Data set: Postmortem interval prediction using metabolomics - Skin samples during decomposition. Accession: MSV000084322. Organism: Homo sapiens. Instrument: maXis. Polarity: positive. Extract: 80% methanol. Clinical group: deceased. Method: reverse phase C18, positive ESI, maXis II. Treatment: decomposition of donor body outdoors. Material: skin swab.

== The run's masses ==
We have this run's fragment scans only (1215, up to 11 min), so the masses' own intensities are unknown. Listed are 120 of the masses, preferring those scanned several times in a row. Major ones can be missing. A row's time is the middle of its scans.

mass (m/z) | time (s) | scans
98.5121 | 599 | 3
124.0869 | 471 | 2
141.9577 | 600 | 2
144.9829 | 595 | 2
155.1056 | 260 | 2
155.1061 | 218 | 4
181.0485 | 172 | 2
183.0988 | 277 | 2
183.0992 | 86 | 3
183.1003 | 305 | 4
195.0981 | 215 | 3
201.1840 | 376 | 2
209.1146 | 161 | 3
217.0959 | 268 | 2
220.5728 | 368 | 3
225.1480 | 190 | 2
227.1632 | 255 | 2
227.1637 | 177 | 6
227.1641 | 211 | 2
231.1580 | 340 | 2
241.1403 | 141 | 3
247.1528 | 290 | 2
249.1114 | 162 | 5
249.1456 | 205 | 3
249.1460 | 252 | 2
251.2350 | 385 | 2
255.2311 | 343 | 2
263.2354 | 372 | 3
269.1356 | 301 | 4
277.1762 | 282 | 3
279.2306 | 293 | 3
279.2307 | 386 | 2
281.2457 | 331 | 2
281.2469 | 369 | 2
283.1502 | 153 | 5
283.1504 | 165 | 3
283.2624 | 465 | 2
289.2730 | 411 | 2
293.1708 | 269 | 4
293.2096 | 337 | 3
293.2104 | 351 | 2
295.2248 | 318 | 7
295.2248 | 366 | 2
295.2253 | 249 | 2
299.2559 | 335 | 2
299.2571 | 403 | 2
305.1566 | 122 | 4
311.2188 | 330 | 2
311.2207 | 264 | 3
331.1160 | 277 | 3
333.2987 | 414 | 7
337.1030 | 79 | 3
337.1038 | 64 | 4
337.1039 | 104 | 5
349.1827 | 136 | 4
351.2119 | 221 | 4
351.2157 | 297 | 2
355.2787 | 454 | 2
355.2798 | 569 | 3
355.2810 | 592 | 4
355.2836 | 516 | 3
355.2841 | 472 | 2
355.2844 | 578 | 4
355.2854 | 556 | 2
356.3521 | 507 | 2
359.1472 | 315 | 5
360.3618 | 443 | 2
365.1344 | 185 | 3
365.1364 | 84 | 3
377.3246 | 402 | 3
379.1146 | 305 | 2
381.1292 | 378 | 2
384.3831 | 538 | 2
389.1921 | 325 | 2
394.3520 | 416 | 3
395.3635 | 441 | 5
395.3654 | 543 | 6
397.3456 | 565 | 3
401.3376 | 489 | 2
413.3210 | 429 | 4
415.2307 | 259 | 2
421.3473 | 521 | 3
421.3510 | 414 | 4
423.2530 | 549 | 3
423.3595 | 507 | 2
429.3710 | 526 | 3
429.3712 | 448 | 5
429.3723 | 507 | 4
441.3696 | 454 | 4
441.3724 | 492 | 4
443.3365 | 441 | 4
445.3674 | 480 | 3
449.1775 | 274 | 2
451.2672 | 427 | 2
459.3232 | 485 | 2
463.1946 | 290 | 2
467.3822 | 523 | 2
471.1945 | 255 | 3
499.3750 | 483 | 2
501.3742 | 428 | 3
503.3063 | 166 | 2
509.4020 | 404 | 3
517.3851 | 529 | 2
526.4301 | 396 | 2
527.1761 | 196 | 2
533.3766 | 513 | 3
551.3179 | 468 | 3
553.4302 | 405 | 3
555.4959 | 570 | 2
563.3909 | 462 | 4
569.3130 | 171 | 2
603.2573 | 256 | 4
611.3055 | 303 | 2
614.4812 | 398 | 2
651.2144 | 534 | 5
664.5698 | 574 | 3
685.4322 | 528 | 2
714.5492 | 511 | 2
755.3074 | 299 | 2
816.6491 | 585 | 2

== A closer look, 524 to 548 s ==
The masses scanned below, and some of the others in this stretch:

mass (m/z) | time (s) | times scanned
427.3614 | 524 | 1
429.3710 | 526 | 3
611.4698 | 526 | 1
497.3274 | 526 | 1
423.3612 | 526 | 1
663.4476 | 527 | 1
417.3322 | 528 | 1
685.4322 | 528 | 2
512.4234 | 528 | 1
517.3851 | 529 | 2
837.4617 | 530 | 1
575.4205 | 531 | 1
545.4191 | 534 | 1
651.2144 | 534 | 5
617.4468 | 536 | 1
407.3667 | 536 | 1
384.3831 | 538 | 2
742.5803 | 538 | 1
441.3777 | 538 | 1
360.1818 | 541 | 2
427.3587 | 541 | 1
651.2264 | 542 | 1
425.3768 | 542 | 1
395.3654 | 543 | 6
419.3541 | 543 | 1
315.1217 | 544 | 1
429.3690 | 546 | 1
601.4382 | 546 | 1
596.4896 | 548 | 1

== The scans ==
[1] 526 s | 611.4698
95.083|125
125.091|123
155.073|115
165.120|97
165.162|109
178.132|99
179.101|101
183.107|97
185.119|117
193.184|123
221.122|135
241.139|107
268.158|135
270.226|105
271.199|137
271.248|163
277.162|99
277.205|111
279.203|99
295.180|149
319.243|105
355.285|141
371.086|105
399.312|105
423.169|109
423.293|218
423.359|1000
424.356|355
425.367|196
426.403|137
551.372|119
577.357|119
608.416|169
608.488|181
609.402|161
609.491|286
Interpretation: Best ion formula, uncertain: C39H63O5+. This scan alone may not settle the call. Much of the strong signal is not assigned to this ion.

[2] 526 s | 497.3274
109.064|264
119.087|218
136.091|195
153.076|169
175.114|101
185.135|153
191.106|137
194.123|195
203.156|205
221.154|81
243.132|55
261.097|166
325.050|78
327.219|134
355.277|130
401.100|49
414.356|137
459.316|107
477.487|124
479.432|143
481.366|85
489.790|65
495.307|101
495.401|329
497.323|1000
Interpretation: Best ion formula, uncertain: C29H46NaO5+. This ion alone may not settle the call.

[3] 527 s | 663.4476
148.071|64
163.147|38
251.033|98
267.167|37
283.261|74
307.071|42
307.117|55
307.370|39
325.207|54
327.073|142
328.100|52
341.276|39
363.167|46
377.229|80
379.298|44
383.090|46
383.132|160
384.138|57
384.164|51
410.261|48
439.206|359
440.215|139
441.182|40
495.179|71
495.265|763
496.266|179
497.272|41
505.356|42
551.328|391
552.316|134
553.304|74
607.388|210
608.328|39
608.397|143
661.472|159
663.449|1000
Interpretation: C42H64O4P+; most likely C42H63O4P as [M+H]+. No structure assigned. Estimated probability 0.82. Likely class: Organic phosphoric acids and derivatives.
Structure candidates for C42H63O4P [M+H]+, most likely first:
0.21 Tris(2,4-di-tert-butylphenyl)phosphate, CC(C)(C)c1ccc(OP(=O)(Oc2ccc(C(C)(C)C)cc2C(C)(C)C)Oc2ccc(C(C)(C)C)cc2C(C)(C)C)c(C(C)(C)C)c1
0.79 something else
Assigned peaks:
663.449: precursor
607.388: C38H56O4P+ (C4H8 lost)
551.328: C34H48O4P+ (C8H16 lost)
495.265: C30H40O4P+ (C12H24 lost)
439.206: C26H32O4P+
163.147: C12H19+

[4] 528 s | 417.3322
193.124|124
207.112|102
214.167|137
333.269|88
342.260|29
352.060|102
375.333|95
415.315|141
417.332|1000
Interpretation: Formula candidates: C22H45N2O5+ 0.39.

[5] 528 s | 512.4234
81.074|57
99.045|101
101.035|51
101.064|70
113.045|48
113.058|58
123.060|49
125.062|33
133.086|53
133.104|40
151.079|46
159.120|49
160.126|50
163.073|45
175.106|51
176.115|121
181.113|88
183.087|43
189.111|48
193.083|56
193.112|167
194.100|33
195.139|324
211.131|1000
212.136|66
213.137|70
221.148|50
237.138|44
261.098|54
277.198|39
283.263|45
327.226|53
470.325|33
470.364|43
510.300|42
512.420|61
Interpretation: Best ion formula, uncertain: C30H58NO5+. This ion alone may not settle the call. Estimated probability 0.65.
Assigned peaks:
283.263: C18H35O2+
211.131: C12H19O3+
195.139: C12H19O2+
189.111: C9H17O4+
113.058: C6H9O2+
99.045: C5H7O2+

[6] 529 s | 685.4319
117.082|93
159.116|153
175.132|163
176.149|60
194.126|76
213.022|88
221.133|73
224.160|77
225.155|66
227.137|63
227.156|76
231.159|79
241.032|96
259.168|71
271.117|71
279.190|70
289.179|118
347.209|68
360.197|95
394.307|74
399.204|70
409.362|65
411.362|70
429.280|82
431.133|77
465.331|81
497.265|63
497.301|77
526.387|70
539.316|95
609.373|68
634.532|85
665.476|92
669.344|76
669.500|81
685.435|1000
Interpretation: Elutes with scan 3, and together they fit one molecule, C42H63O4P, as [M+H]+ there and [M+Na]+ here. The ion is then C42H63NaO4P+.

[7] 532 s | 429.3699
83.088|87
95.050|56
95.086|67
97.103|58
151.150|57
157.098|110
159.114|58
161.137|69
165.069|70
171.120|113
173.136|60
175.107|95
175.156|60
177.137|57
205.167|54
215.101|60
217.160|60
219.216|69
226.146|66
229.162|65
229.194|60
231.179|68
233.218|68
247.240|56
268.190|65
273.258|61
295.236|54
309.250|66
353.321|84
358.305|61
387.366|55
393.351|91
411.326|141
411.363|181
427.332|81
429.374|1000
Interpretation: Best ion formula, uncertain: C29H49O2+.

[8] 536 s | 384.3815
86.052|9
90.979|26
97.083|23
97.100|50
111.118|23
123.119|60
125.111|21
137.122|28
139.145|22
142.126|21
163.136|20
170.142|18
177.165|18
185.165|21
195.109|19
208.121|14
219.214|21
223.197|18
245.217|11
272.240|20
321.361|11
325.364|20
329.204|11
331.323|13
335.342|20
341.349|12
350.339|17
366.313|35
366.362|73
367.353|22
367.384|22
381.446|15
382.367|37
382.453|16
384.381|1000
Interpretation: Best ion formula, uncertain: C24H50NO2+.

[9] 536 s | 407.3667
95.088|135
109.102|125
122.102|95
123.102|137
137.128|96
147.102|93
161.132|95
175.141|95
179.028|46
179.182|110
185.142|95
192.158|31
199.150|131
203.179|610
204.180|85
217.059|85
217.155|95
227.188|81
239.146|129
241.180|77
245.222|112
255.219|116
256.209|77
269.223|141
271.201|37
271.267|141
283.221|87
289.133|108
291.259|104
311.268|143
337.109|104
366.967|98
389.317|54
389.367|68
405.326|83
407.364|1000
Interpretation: Best ion formula, uncertain: C30H47+. This scan alone may not settle the call.

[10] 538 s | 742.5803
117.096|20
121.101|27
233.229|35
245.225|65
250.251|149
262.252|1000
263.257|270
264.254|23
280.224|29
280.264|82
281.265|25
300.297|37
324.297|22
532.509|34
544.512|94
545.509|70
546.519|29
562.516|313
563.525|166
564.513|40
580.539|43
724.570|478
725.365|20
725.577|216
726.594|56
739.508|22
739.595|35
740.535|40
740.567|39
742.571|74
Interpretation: Ion formula C42H80NO9+; adduct and structure open. Estimated probability 0.99. Likely class: Sphingolipids.
Assigned peaks:
724.570: C42H78NO8+ (H2O lost)
580.539: C40H70NO+
562.516: C36H68NO3+ (C6H12O6 lost)
544.512: C36H66NO2+ (C6H14O7 lost)
280.264: C18H34NO+
262.252: C18H32N+
250.251: C17H32N+
245.225: C18H29+

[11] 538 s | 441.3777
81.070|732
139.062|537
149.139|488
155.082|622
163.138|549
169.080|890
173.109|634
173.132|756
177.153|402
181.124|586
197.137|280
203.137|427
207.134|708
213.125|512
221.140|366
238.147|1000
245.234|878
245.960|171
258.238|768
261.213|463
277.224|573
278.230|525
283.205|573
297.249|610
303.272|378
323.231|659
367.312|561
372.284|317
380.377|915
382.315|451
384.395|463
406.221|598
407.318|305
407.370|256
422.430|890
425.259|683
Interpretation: Low-mass fragments fit 149.139 C5H17N4O+.

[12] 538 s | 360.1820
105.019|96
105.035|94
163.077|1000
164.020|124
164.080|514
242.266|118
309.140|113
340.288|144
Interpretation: Ion formula C20H26NO5+; adduct and structure open. This scan alone may not settle the call.

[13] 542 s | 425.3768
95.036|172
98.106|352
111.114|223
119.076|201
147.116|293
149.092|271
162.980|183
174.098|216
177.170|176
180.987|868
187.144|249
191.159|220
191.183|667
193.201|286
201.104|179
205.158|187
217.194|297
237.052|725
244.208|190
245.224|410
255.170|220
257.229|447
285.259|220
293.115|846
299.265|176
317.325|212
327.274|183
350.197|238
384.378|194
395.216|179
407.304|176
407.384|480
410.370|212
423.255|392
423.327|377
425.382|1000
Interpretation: Best ion formula, uncertain: C30H49O+. This scan alone may not settle the call. Much of the strong signal is not assigned to this ion.

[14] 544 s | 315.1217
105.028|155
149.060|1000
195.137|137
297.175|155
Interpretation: Likely Diethylene glycol dibenzoate, O=C(OCCOCCOC(=O)c1ccccc1)c1ccccc1 (C18H18O5, [M+H]+). This scan alone may not settle the call. Estimated probability 0.73.
Structure candidates for C18H18O5 [M+H]+, most likely first:
0.73 Diethylene glycol dibenzoate, O=C(OCCOCCOC(=O)c1ccccc1)c1ccccc1
0.27 something else
Assigned peaks:
149.060: C9H9O2+ (piece *CCOC(=O)c1ccccc1)

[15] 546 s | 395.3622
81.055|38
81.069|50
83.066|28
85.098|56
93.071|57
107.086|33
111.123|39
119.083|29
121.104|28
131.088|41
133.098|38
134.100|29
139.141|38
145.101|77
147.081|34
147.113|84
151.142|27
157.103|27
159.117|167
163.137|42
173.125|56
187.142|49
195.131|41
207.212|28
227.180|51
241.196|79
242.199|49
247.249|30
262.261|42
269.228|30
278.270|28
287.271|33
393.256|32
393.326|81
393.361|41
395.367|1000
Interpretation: Best ion formula, uncertain: C29H47+. This scan alone may not settle the call.

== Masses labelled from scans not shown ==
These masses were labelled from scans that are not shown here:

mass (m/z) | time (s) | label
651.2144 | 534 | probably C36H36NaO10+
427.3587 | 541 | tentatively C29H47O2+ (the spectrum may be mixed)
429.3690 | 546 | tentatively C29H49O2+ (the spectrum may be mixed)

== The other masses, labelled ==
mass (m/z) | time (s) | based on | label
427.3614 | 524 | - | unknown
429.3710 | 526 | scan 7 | tentatively C29H49O2+
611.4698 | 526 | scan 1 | tentatively C39H63O5+ (the spectrum may be mixed)
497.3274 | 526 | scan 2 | tentatively C29H46NaO5+
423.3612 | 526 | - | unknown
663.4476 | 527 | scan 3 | probably C42H63O4P [M+H]+
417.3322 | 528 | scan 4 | unknown
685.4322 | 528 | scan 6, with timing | probably [M+Na]+ of the molecule that gives 663.4476 (C42H63O4P)
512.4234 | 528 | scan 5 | tentatively C30H58NO5+
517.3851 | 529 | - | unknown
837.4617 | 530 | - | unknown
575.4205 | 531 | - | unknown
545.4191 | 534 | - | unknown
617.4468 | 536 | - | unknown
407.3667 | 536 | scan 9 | tentatively C30H47+
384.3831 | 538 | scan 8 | tentatively C24H50NO2+
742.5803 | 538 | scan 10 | C42H80NO9+
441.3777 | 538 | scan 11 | unknown
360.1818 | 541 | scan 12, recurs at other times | probably C20H26NO5+ (perhaps background, or a peak's tail)
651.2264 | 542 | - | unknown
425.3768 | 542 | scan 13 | tentatively C30H49O+ (the spectrum may be mixed)
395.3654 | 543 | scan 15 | tentatively C29H47+
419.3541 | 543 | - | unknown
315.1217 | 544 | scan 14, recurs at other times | likely Diethylene glycol dibenzoate, C18H18O5 [M+H]+, usually a lab contaminant (perhaps background, or a peak's tail)
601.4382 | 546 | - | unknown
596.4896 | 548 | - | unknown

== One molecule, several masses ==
- At 527 s, 2 masses probably come from one molecule, C42H63O4P: 663.4476 [M+H]+ and 685.4322 [M+Na]+.